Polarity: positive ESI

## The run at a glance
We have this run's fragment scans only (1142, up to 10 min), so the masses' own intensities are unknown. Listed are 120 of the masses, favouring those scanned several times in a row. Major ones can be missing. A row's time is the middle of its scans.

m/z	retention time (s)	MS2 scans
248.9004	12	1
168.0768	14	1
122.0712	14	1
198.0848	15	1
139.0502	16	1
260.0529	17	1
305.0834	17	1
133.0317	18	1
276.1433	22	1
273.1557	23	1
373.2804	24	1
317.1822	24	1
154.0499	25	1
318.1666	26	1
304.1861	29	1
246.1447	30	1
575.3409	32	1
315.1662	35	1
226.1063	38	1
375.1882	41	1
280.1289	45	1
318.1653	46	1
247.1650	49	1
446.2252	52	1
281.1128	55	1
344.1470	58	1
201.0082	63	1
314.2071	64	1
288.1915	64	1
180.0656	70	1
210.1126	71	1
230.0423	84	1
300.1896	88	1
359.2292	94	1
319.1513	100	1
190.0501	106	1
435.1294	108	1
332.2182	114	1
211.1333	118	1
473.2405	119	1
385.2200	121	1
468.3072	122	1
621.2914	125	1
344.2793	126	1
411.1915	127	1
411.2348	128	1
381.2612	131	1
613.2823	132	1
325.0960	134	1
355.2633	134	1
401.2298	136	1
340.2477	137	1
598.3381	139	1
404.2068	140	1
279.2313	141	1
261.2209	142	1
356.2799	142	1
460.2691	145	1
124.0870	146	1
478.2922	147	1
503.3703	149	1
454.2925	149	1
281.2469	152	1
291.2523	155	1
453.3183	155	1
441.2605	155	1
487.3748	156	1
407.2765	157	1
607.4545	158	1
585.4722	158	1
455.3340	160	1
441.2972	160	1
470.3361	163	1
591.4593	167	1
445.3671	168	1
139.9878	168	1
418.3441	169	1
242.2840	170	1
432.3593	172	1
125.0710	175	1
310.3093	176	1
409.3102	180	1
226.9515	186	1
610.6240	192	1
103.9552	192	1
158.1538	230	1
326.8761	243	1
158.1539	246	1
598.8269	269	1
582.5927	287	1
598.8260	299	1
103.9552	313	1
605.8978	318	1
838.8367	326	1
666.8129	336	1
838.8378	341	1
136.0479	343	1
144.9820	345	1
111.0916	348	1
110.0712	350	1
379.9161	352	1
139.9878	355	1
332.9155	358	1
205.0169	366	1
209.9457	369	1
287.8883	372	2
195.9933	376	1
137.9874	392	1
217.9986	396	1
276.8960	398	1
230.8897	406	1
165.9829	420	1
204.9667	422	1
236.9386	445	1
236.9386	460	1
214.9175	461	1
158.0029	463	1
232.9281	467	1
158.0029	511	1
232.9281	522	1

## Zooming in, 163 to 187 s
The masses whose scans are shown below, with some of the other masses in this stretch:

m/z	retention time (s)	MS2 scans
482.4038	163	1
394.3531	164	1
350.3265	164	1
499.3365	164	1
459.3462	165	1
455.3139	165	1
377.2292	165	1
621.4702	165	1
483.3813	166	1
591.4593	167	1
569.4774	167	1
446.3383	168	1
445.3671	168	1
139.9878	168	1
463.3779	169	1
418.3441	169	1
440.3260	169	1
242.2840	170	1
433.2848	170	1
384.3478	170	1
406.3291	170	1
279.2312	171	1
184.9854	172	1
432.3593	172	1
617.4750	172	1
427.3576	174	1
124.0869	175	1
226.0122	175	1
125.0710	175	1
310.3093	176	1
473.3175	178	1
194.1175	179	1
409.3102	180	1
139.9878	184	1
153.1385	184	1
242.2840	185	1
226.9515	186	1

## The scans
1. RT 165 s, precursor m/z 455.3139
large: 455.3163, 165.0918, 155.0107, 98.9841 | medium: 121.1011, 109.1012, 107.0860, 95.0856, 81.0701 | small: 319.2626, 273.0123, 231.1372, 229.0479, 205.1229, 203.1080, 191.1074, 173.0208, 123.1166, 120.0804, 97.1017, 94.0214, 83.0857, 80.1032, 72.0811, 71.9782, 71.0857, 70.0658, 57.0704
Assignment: Low-mass fragments fit 165.0918 C10H13O2+, 123.1166 C9H15+, 121.1011 C9H13+, 120.0804 C8H10N+, 109.1012 C8H13+, 107.0860 C8H11+, 97.1017 C7H13+, 95.0856 C7H11+, 83.0857 C6H11+, 81.0701 C6H9+, 71.0857 C5H11+, 70.0658 C4H8N+, 57.0704 C4H9+. Candidate ion formulas, none certain: C22H48O7P+, score 0.10. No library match.

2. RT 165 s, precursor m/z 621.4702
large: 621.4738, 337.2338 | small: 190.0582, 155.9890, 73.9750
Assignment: Best ion formula, uncertain: C35H66NaO7+.
Annotated peaks: 337.2338: C18H34NaO4+; 621.4738: C35H66NaO7+ (precursor)

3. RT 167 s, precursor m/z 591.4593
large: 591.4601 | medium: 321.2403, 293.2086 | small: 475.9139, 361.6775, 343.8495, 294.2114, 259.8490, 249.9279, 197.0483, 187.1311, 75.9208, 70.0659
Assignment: Ion C34H64NaO6+, likely [M+Na]+ of C34H64O6; structure open. Another ion of the same compound would help confirm this. Estimated probability 0.79.
Annotated peaks: 293.2086: C16H30NaO3+; 321.2403: C18H34NaO3+; 591.4601: C34H64NaO6+ (precursor)

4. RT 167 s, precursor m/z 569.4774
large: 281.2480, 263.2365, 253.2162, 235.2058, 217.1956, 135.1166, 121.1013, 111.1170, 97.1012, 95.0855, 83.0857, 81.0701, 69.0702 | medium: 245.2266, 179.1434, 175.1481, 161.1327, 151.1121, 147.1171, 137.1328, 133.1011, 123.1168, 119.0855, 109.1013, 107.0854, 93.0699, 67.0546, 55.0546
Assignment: Comes out with scan 3, and the two masses fit one molecule, C34H64O6, as [M+Na]+ there and [M+H]+ here. The ion is then C34H65O6+.
Annotated peaks: 55.0546: C4H7+; 67.0546: C5H7+; 69.0702: C5H9+; 81.0701: C6H9+; 83.0857: C6H11+; 93.0699: C7H9+; 95.0855: C7H11+; 97.1012: C7H13+; 107.0854: C8H11+; 109.1013: C8H13+; 111.1170: C8H15+; 119.0855: C9H11+; 121.1013: C9H13+; 123.1168: C9H15+; 133.1011: C10H13+; 135.1166: C10H15+; 137.1328: C10H17+; 147.1171: C11H15+; 151.1121: C10H15O+; 161.1327: C12H17+; 175.1481: C13H19+; 179.1434: C12H19O+; 217.1956: C16H25+; 235.2058: C16H27O+; 245.2266: C18H29+; 253.2162: C16H29O2+; 263.2365: C18H31O+; 281.2480: C18H33O2+

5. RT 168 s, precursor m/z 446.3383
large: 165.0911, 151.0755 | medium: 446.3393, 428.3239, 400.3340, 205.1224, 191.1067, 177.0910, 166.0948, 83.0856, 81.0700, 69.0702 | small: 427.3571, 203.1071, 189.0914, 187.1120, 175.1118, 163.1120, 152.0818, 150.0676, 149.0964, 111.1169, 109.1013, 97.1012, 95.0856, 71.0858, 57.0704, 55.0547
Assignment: Precursor loses CH2O2 to 400.3340. Candidate ion formulas, none certain: C26H44N3O3+, score 0.66; C24H49NO4P+, score 0.33. The first would be C26H43N3O3 as [M+H]+. Assuming C26H44N3O3+: assigned ions: 400.3340 C25H42N3O+, 205.1224 C13H17O2+, 203.1071 C13H15O2+, 191.1067 C12H15O2+, 189.0914 C12H13O2+, 187.1120 C13H15O+, 177.0910 C11H13O2+, 175.1118 C12H15O+, 165.0911 C10H13O2+, 163.1120 C11H15O+, 151.0755 C9H11O2+, 149.0964 C10H13O+, 111.1169 C8H15+, 109.1013 C8H13+, 97.1012 C7H13+, 95.0856 C7H11+, 83.0856 C6H11+, 81.0700 C6H9+, 71.0858 C5H11+, 69.0702 C5H9+, 57.0704 C4H9+, 55.0547 C4H7+. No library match.

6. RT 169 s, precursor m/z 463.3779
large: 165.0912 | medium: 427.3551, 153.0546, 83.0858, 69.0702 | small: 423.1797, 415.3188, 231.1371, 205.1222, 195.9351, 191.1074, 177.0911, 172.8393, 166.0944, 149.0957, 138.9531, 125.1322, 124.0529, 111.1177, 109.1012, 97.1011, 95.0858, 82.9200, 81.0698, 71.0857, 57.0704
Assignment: Tentatively Cc1c(C)c2c(c(C)c1O)CCC(C)(CCCC(C)CCCC(C)(O)CCCC(C)(C)O)O2 or a related isomer (C29H50O4, [M+H]+). Estimated probability 0.51. Likely class: Prenol lipids.
Annotated peaks: 57.0704: C4H9+; 69.0702: C5H9+; 71.0857: C5H11+; 81.0698: C6H9+; 83.0858: C6H11+; 97.1011: C7H13+; 149.0957: C10H13O+; 153.0546: C8H9O3+; 165.0912: C10H13O2+; 177.0911: C11H13O2+; 191.1074: C12H15O2+; 205.1222: C13H17O2+
Possible structures for C29H50O4 [M+H]+ (probability): Cc1c(C)c2c(c(C)c1O)CCC(C)(CCCC(C)CCCC(C)(O)CCCC(C)(C)O)O2 (0.15); Cc1c(C)c2c(c(C)c1O)CCC(C)(CCCC(C)CC(O)CC(C)CCCC(C)(C)O)O2 (0.05); something else (0.80)

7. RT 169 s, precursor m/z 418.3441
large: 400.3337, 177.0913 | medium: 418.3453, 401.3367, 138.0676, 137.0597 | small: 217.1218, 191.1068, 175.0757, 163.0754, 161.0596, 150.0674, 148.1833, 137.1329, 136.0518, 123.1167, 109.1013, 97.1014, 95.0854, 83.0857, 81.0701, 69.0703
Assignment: Precursor loses H2O to 400.3337. Low-mass fragments fit 109.1013 C8H13+. Candidate ion formulas, none certain: C25H44N3O2+, score 0.16; C24H49ClNO2+, score 0.15. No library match.

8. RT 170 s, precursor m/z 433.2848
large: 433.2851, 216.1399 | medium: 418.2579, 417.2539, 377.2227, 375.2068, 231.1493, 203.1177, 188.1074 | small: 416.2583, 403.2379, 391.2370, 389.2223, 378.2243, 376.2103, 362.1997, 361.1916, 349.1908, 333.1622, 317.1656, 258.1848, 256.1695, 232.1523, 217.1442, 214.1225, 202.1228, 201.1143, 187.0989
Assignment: The ion is C28H37N2O2+. Estimated probability 0.98. Likely class: Quinolines and derivatives.
Annotated peaks: 188.1074: C12H14NO+; 202.1228: C13H16NO+; 203.1177: C12H15N2O+; 214.1225: C14H16NO+; 231.1493: C14H19N2O+; 256.1695: C17H22NO+ (C11H15NO lost); 258.1848: C17H24NO+ (C11H13NO lost); 317.1656: C21H21N2O+ (C7H16O lost); 349.1908: C22H25N2O2+ (C6H12 lost); 361.1916: C23H25N2O2+ (C5H12 lost); 375.2068: C24H27N2O2+ (C4H10 lost); 377.2227: C24H29N2O2+ (C4H8 lost); 389.2223: C25H29N2O2+ (C3H8 lost); 391.2370: C25H31N2O2+ (C3H6 lost); 416.2583: C28H34NO2+ (NH3 lost); 417.2539: C27H33N2O2+ (CH4 lost); 433.2851: C28H37N2O2+ (precursor)

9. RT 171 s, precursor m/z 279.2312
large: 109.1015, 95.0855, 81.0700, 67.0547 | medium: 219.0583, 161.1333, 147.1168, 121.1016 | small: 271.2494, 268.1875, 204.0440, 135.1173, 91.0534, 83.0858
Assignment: The ion is C18H31O2+. Estimated probability 1.00. Likely class: Fatty Acyls.
Annotated peaks: 67.0547: C5H7+; 81.0700: C6H9+ (C12H22O2 lost); 83.0858: C6H11+ (C12H20O2 lost); 91.0534: C7H7+ (C11H24O2 lost); 95.0855: C7H11+ (C11H20O2 lost); 109.1015: C8H13+ (C10H18O2 lost); 121.1016: C9H13+ (C9H18O2 lost); 135.1173: C10H15+ (C8H16O2 lost); 147.1168: C11H15+ (C7H16O2 lost); 161.1333: C12H17+ (C6H14O2 lost)

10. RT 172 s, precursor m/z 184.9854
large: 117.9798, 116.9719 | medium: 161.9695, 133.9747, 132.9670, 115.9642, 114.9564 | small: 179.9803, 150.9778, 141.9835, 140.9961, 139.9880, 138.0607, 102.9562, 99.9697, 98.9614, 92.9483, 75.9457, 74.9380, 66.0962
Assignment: Reads as inorganic or metal-containing ion. Estimated probability 0.80.

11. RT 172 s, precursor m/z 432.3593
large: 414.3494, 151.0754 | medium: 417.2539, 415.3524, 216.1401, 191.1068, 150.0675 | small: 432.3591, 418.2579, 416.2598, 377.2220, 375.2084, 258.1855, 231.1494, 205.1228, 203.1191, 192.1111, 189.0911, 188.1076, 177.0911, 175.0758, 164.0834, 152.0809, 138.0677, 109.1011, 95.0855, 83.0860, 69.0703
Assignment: Precursor loses H2O to 414.3494. Candidate ion formulas, none certain: C26H46N3O2+, score 0.17; C24H51NO3P+, score 0.10. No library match.

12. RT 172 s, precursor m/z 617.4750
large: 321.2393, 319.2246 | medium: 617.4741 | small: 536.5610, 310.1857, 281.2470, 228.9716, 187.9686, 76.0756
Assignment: Best ion formula, uncertain: C36H66NaO6+.
Annotated peaks: 281.2470: C18H33O2+; 319.2246: C18H32NaO3+; 321.2393: C18H34NaO3+; 617.4741: C36H66NaO6+ (precursor)

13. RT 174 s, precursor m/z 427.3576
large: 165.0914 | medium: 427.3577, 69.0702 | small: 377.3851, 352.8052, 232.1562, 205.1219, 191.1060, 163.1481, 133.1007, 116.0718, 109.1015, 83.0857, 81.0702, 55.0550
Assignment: Tentatively CC(C)=CCCC(C)=CCCC(C)CCCC1(C)CCc2c(C)c(O)c(C)c(C)c2O1 or a related isomer (C29H46O2, [M+H]+). Estimated probability 0.52. Likely class: Prenol lipids.
Annotated peaks: 69.0702: C5H9+; 81.0702: C6H9+; 83.0857: C6H11+; 109.1015: C8H13+; 133.1007: C10H13+; 163.1481: C12H19+; 165.0914: C10H13O2+; 191.1060: C12H15O2+; 205.1219: C13H17O2+; 427.3577: C29H47O2+ (precursor)
Possible structures for C29H46O2 [M+H]+ (probability): CC(C)=CCCC(C)=CCCC(C)CCCC1(C)CCc2c(C)c(O)c(C)c(C)c2O1 (0.29); something else (0.71)

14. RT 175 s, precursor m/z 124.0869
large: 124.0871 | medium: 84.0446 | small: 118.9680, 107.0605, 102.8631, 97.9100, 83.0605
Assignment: The ion is C6H10N3+. This scan alone may not settle the call.

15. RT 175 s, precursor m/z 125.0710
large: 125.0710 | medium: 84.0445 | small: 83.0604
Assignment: The ion is C6H9N2O+. Estimated probability 1.00.
Annotated peaks: 83.0604: C4H7N2+ (C2H2O lost); 84.0445: C4H6NO+ (C2H3N lost); 125.0710: C6H9N2O+ (precursor)

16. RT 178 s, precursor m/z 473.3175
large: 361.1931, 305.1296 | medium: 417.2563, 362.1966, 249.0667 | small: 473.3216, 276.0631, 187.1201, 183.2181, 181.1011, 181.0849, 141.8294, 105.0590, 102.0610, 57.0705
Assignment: Ion C29H46O3P+, likely [M+H]+ of C29H45O3P; structure open. Estimated probability 0.92. Likely class: Benzene and substituted derivatives.
Annotated peaks: 57.0705: C4H9+; 249.0667: C13H14O3P+; 305.1296: C17H22O3P+ (C12H24 lost); 361.1931: C21H30O3P+ (C8H16 lost); 417.2563: C25H38O3P+ (C4H8 lost); 473.3216: C29H46O3P+ (precursor)
Possible structures for C29H45O3P [M+H]+ (probability): CC(C)(C)c1ccc(OP(C)(=O)Oc2ccc(C(C)(C)C)cc2C(C)(C)C)c(C(C)(C)C)c1 (0.25); bis(2,4-ditert-butylphenyl) methyl phosphite, COP(Oc1ccc(C(C)(C)C)cc1C(C)(C)C)Oc1ccc(C(C)(C)C)cc1C(C)(C)C (0.14); Cc1cc(C(C)(C)C)c(OP(O)Oc2ccc(C(C)(C)C)cc2C(C)(C)C)c(C(C)(C)C)c1 (0.11); something else (0.50)

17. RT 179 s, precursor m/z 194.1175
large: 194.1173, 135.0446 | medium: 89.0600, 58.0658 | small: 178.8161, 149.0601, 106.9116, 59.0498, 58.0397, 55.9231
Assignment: The ion is C11H16NO2+. Estimated probability 0.99.
Annotated peaks: 58.0658: C3H8N+ (C8H8O2 lost); 59.0498: C3H7O+ (C8H9NO lost); 135.0446: C8H7O2+ (C3H9N lost); 149.0601: C9H9O2+ (C2H7N lost); 194.1173: C11H16NO2+ (precursor)
Possible structures (probability): (3-carboxyphenyl)methyl-trimethylazanium, C[N+](C)(C)Cc1cccc(C(=O)O)c1 as [M]+ (0.22); (4-carboxyphenyl)methyl-trimethylazanium, C[N+](C)(C)Cc1ccc(C(=O)O)cc1 as [M]+ (0.17); 1,3-Benzodioxolylbutanamine, CCC(N)Cc1ccc2c(c1)OCO2 as [M+H]+ (0.11); C[N+](C)(C)CC(=O)c1ccc(O)cc1 as [M]+ (in silico) (0.03); something else (0.47)

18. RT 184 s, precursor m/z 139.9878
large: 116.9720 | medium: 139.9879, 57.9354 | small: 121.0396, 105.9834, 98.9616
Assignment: Reads as inorganic or metal-containing ion. Estimated probability 0.80.

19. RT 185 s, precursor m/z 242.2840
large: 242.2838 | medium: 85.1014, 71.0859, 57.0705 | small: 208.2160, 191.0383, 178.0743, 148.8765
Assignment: The ion is C16H36N+. Estimated probability 1.00. Likely class: Organonitrogen compounds.
Annotated peaks: 57.0705: C4H9+ (C12H27N lost); 71.0859: C5H11+ (C11H25N lost); 85.1014: C6H13+ (C10H23N lost); 242.2838: C16H36N+ (precursor)

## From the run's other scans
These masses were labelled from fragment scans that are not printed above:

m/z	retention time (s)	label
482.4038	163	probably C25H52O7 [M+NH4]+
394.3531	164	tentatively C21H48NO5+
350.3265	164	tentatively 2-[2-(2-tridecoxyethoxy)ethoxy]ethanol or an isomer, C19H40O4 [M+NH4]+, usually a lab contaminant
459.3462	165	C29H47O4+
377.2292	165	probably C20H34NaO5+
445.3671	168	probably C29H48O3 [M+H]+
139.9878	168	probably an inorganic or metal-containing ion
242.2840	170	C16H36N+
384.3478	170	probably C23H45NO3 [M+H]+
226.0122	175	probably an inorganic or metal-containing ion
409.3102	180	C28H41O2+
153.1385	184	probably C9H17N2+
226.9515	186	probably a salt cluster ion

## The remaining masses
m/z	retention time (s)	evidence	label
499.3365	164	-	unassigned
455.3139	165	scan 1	unassigned
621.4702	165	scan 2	tentatively C35H66NaO7+
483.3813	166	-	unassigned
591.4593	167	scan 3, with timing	probably [M+Na]+ of the molecule that gives 569.4774 (C34H64O6)
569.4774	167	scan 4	probably C34H64O6 [M+H]+
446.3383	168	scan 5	unassigned
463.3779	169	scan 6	tentatively Cc1c(C)c2c(c(C)c1O)CCC(C)(CCCC(C)CCCC(C)(O)CCCC(C)(C)O)O2 or an isomer, C29H50O4 [M+H]+
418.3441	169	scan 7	unassigned
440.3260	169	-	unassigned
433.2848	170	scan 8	C28H37N2O2+
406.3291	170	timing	probably [M+Na]+ of the molecule that gives 384.3478 (C23H45NO3)
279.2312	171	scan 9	C18H31O2+
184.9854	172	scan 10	probably an inorganic or metal-containing ion
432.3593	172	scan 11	unassigned
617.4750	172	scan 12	tentatively C36H66NaO6+
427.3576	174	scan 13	tentatively CC(C)=CCCC(C)=CCCC(C)CCCC1(C)CCc2c(C)c(O)c(C)c(C)c2O1 or an isomer, C29H46O2 [M+H]+
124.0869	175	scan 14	probably C6H10N3+
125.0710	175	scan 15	C6H9N2O+
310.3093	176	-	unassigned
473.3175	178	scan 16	probably C29H45O3P [M+H]+
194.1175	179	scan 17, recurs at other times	C11H16NO2+ (perhaps background, or a peak's tail)
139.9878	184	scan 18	probably an inorganic or metal-containing ion
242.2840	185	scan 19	C16H36N+

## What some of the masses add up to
- At 167 s, 2 masses probably come from one molecule, C34H64O6: 569.4774 [M+H]+ and 591.4593 [M+Na]+.
- At 170 s, 2 masses probably come from one molecule, C23H45NO3: 384.3478 [M+H]+ and 406.3291 [M+Na]+.